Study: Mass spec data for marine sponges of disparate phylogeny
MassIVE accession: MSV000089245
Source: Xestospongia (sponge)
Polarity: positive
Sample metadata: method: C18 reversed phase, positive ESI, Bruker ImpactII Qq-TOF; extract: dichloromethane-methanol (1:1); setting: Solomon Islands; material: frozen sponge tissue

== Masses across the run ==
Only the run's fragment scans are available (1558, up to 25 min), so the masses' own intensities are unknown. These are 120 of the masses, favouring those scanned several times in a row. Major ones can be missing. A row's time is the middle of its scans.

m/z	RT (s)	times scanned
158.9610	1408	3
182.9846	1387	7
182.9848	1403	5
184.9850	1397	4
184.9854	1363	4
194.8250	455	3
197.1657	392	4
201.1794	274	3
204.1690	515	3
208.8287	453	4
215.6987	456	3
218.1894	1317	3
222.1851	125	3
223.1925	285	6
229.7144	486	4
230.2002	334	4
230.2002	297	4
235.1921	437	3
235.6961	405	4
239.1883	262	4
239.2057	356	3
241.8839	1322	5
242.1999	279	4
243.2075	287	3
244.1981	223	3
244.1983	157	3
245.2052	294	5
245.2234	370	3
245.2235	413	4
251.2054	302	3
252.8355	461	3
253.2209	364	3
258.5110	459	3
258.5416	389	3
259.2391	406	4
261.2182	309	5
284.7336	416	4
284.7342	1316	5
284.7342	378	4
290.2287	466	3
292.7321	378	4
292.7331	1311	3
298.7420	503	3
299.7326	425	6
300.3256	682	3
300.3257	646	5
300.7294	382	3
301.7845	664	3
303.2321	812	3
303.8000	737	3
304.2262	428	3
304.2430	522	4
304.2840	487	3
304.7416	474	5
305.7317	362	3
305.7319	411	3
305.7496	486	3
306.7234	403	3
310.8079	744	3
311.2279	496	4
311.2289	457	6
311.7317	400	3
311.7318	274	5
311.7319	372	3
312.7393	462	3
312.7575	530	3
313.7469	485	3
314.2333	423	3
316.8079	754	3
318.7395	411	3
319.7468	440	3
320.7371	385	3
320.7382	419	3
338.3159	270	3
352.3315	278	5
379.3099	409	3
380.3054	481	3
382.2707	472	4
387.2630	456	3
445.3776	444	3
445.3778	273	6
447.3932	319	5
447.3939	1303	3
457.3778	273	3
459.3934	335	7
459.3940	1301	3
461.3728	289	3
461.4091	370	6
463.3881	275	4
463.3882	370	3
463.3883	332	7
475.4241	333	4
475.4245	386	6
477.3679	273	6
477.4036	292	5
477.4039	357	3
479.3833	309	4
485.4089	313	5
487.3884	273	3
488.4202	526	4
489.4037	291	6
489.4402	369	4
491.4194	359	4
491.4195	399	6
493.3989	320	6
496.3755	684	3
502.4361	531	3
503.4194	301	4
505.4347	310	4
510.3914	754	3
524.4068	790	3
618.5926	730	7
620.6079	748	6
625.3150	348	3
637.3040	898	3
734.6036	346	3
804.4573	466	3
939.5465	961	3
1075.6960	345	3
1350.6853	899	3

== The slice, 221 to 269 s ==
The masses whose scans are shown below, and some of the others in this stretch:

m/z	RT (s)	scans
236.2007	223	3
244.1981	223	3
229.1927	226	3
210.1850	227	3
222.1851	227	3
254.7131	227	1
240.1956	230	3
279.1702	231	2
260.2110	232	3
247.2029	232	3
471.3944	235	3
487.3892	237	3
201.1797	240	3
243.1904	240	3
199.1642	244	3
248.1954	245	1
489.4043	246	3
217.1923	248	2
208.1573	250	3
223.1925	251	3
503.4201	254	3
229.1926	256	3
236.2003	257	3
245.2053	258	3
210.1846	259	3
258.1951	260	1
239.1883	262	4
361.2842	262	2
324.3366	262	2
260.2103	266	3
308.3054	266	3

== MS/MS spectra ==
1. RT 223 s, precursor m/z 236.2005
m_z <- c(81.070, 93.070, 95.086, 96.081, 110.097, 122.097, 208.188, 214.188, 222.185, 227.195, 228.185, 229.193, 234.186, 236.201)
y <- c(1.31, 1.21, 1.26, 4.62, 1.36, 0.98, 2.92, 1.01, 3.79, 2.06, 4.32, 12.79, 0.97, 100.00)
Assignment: Ion formula probably C15H26NO+.

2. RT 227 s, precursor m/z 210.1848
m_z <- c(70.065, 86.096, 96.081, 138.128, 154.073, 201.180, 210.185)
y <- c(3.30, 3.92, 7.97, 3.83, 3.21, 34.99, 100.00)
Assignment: Low-mass fragments fit 138.128 C9H16N+, 96.081 C6H10N+, 86.096 C5H12N+, 70.065 C4H8N+.

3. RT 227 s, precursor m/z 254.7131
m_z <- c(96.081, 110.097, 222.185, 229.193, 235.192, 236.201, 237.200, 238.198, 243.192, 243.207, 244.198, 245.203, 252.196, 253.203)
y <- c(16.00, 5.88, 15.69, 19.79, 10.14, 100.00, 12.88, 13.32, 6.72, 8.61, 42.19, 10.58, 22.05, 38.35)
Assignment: Unknown.

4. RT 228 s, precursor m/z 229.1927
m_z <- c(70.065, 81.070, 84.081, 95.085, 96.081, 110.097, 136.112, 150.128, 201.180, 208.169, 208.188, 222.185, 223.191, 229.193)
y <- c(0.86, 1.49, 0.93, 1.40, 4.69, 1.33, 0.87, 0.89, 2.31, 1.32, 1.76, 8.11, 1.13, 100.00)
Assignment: Low-mass fragments fit 110.097 C7H12N+, 96.081 C6H10N+, 95.085 C7H11+, 84.081 C5H10N+, 81.070 C6H9+.

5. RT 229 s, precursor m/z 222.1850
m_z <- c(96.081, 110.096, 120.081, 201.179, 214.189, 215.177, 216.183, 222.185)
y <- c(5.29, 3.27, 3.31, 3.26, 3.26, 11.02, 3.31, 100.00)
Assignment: Ion formula probably C14H24NO+.

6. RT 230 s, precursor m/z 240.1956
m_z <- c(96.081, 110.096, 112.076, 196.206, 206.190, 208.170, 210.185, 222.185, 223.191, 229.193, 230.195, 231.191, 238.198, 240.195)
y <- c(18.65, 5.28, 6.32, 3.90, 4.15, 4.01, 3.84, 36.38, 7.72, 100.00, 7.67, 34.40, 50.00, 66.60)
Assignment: Ion formula probably C14H26NO2+. Some main peaks are unassigned, so the spectrum may be mixed.

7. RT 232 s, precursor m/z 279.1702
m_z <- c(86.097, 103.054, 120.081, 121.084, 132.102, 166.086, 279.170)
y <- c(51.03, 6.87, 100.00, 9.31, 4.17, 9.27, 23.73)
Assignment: Tentatively H-Phe-Leu-OH, CC(C)CC(NC(=O)C(N)Cc1ccccc1)C(=O)O or a related isomer (C15H22N2O3, [M+H]+). Class: Carboxylic acids and derivatives.
Peak assignments: 86.097: C5H12N+ (loss of C10H11NO3); 103.054: C8H7+ (loss of C7H16N2O3); 132.102: C6H14NO2+ (loss of C9H9NO); 166.086: C9H12NO2+ (loss of C6H11NO); 279.170: C15H23N2O3+ (precursor)

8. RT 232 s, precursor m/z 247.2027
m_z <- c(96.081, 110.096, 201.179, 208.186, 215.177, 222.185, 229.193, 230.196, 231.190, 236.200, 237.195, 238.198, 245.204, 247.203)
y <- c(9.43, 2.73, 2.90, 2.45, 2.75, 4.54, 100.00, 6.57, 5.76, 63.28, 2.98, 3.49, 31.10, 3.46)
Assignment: Mass differences fit H2O to 229.193.

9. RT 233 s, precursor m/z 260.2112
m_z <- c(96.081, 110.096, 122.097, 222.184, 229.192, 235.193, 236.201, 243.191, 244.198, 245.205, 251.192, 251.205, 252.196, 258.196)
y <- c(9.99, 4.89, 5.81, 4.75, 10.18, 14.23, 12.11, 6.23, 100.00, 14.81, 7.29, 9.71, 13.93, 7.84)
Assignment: Low-mass fragments fit 122.097 C8H12N+, 96.081 C6H10N+.

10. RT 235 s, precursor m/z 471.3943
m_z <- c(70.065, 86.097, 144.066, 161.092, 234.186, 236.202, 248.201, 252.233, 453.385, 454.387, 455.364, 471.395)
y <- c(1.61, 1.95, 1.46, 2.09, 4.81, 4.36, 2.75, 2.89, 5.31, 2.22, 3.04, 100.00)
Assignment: The ion is C30H51N2O2+. Class: Quinolizidines.
Peak assignments: 70.065: C4H8N+; 86.097: C5H12N+; 234.186: C15H24NO+; 236.202: C15H26NO+; 248.201: C16H26NO+; 252.233: C16H30NO+; 453.385: C30H49N2O+ (loss of H2O); 455.364: C29H47N2O2+ (loss of CH4); 471.395: C30H51N2O2+ (precursor)

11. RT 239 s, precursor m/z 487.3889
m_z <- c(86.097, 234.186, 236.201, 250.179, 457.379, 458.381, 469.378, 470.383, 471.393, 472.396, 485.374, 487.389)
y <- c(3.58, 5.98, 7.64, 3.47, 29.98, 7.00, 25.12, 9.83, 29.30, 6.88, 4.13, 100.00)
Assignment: Likely formula C30H50N2O3 ([M+H]+, ion C30H51N2O3+).
Peak assignments: 86.097: C5H12N+; 234.186: C15H24NO+; 236.201: C15H26NO+; 250.179: C15H24NO2+; 457.379: C29H49N2O2+ (loss of CH2O); 469.378: C30H49N2O2+ (loss of H2O); 487.389: C30H51N2O3+ (precursor)

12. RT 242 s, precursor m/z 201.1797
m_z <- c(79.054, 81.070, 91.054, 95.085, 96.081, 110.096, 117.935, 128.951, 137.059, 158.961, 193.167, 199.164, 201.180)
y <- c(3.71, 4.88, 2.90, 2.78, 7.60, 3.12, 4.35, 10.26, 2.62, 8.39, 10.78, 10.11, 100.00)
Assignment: Unassigned.

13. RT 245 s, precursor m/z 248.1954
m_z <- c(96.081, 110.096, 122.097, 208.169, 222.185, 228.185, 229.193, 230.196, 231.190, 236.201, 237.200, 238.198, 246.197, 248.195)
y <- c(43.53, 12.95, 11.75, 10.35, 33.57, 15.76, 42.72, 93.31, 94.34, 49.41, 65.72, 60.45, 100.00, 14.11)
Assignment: No annotation.

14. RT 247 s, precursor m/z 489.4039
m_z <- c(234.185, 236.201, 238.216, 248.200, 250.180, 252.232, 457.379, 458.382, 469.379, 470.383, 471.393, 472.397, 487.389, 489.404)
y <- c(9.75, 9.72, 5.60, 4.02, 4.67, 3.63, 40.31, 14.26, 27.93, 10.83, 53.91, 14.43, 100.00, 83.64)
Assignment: Likely formula C30H52N2O3 ([M+H]+, ion C30H53N2O3+).

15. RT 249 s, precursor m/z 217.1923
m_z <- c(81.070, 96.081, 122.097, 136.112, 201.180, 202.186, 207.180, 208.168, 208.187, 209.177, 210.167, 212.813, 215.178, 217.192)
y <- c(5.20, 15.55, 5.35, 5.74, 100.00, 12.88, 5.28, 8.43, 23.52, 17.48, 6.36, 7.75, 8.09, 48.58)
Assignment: Low-mass fragments fit 81.070 C6H9+.

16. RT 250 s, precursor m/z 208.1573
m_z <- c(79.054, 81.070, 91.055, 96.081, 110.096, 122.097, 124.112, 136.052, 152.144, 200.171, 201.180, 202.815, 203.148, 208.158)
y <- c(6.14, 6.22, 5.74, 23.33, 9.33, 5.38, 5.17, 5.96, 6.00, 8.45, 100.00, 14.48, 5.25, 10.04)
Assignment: Low-mass fragments fit 152.144 C10H18N+.

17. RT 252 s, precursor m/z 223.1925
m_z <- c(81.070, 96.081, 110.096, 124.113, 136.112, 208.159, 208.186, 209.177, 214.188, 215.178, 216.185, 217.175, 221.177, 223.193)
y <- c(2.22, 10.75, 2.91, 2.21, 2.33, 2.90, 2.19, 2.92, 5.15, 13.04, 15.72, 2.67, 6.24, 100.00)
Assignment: Low-mass fragments fit 136.112 C9H14N+, 124.113 C8H14N+, 110.096 C7H12N+, 96.081 C6H10N+.

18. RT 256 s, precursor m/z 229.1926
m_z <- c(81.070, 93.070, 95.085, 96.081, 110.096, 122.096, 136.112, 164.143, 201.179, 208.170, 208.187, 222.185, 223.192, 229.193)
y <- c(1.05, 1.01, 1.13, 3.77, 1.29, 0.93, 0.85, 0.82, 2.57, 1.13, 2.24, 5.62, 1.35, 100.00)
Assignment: Low-mass fragments fit 110.096 C7H12N+, 96.081 C6H10N+, 95.085 C7H11+, 93.070 C7H9+, 81.070 C6H9+.

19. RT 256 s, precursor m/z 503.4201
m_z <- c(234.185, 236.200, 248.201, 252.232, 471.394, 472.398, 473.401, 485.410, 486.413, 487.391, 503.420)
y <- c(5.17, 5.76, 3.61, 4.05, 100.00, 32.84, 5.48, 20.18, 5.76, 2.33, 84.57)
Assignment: Likely formula C31H54N2O3 ([M+H]+, ion C31H55N2O3+).
Peak assignments: 234.185: C15H24NO+; 236.200: C15H26NO+; 252.232: C16H30NO+; 471.394: C30H51N2O2+ (loss of CH4O); 485.410: C31H53N2O2+ (loss of H2O); 503.420: C31H55N2O3+ (precursor)

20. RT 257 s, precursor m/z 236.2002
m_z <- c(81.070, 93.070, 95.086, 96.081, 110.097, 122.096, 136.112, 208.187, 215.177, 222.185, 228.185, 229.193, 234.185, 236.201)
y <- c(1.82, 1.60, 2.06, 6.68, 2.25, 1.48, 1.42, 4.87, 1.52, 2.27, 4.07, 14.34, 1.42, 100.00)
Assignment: Ion formula probably C15H26NO+.

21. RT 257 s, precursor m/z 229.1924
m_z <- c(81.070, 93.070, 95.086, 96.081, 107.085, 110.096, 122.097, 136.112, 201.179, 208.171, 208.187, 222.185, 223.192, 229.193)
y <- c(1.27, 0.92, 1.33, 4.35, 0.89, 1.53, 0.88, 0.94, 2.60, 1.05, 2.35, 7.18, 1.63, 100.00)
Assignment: Low-mass fragments fit 110.096 C7H12N+, 107.085 C8H11+, 96.081 C6H10N+, 95.086 C7H11+, 93.070 C7H9+, 81.070 C6H9+.

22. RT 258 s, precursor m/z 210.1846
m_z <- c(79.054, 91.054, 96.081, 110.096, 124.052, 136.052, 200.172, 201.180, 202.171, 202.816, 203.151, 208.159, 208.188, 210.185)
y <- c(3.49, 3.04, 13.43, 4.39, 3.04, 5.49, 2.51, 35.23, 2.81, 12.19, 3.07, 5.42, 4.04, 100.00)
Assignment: Ion formula probably C13H24NO+.

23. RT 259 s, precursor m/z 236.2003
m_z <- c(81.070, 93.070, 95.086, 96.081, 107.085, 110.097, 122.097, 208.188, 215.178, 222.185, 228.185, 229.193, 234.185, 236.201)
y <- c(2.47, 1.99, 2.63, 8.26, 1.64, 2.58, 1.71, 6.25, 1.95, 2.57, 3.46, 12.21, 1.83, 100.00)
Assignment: Ion formula probably C15H26NO+.
Peak assignments: 81.070: C6H9+ (loss of C9H17NO); 93.070: C7H9+ (loss of C8H17NO); 95.086: C7H11+ (loss of C8H15NO); 96.081: C6H10N+ (loss of C9H16O); 107.085: C8H11+ (loss of C7H15NO); 110.097: C7H12N+ (loss of C8H14O); 122.097: C8H12N+ (loss of C7H14O); 222.185: C14H24NO+ (loss of CH2); 236.201: C15H26NO+ (precursor)

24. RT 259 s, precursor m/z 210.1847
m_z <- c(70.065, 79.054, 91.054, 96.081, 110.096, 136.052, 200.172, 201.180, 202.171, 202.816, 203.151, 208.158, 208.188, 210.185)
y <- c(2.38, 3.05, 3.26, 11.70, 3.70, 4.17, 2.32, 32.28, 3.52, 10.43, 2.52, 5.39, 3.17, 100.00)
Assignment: Ion formula probably C13H24NO+.

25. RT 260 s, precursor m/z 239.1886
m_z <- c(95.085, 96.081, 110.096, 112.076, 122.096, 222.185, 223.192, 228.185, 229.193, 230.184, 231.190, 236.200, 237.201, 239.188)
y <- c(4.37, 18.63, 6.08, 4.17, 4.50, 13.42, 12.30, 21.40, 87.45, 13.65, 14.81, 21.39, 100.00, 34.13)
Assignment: Low-mass fragments fit 96.081 C6H10N+.

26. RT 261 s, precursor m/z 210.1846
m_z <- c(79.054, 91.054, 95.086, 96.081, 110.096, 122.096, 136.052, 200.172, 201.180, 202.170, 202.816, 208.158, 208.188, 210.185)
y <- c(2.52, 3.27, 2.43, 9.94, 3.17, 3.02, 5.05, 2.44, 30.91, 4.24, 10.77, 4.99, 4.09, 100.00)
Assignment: Ion formula probably C13H24NO+.

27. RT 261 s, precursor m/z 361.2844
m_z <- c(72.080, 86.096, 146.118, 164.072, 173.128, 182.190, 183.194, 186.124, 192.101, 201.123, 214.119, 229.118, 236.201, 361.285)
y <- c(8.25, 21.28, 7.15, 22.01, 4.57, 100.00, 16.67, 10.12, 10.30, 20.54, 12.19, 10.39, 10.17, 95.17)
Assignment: Ion formula probably C22H37N2O2+. This spectrum alone may not be enough to confirm it.
Peak assignments: 72.080: C4H10N+; 86.096: C5H12N+; 146.118: C7H16NO2+; 164.072: C9H10NO2+ (loss of C13H27N); 173.128: C8H17N2O2+ (loss of C14H20); 182.190: C12H24N+ (loss of C10H13NO2); 192.101: C11H14NO2+ (loss of C11H23N); 236.201: C15H26NO+ (loss of C7H11NO); 361.285: C22H37N2O2+ (precursor)

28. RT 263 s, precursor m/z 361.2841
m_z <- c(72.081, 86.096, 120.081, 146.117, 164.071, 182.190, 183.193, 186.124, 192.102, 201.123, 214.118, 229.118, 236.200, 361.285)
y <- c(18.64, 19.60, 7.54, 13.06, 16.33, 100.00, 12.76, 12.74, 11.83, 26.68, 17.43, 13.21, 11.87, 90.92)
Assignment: Ion formula probably C22H37N2O2+. This spectrum alone may not be enough to confirm it.
Peak assignments: 72.081: C4H10N+; 86.096: C5H12N+; 146.117: C7H16NO2+; 164.071: C9H10NO2+ (loss of C13H27N); 182.190: C12H24N+ (loss of C10H13NO2); 192.102: C11H14NO2+ (loss of C11H23N); 236.200: C15H26NO+ (loss of C7H11NO); 361.285: C22H37N2O2+ (precursor)

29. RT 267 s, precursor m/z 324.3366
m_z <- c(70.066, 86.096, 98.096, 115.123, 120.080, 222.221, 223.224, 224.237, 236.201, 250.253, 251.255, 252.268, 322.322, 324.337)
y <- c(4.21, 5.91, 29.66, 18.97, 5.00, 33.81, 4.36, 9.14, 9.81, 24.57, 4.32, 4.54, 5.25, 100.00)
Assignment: Likely formula C20H41N3 ([M+H]+, ion C20H42N3+). Class: Organonitrogen compounds.
Structure candidates for C20H41N3 [M+H]+, most likely first: NCCCNCCCN1CCCCC=CCCCCCCCC1, p=0.43; not listed, p=0.57
Peak assignments: 70.066: C4H8N+; 86.096: C5H12N+; 98.096: C6H12N+; 115.123: C6H15N2+; 222.221: C15H28N+ (loss of C5H14N2); 224.237: C15H30N+ (loss of C5H12N2); 250.253: C17H32N+ (loss of C3H10N2); 252.268: C17H34N+ (loss of C3H8N2); 324.337: C20H42N3+ (precursor)

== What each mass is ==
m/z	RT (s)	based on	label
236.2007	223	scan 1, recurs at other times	tentatively C15H26NO+ (perhaps background, or a peak's tail)
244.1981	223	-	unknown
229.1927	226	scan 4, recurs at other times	unknown (perhaps background, or a peak's tail)
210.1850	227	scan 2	unknown
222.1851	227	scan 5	tentatively C14H24NO+
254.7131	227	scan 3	unknown
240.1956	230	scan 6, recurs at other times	tentatively C14H26NO2+ (the spectrum may be mixed) (perhaps background, or a peak's tail)
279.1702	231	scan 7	tentatively H-Phe-Leu-OH or an isomer, C15H22N2O3 [M+H]+
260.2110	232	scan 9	unknown
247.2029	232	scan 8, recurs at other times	unknown (perhaps background, or a peak's tail)
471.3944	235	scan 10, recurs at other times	C30H51N2O2+ (perhaps background, or a peak's tail)
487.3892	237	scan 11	probably C30H50N2O3 [M+H]+
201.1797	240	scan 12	unknown
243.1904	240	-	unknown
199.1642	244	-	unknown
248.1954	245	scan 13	unknown
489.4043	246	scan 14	probably C30H52N2O3 [M+H]+
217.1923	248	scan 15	unknown
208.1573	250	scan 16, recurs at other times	unknown (perhaps background, or a peak's tail)
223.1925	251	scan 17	unknown
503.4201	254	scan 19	probably C31H54N2O3 [M+H]+
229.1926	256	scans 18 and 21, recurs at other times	unknown (perhaps background, or a peak's tail)
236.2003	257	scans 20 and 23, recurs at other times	tentatively C15H26NO+ (perhaps background, or a peak's tail)
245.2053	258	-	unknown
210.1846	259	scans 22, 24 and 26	tentatively C13H24NO+
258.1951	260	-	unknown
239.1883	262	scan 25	unknown
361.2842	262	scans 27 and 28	tentatively C22H37N2O2+
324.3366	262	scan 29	probably C20H41N3 [M+H]+
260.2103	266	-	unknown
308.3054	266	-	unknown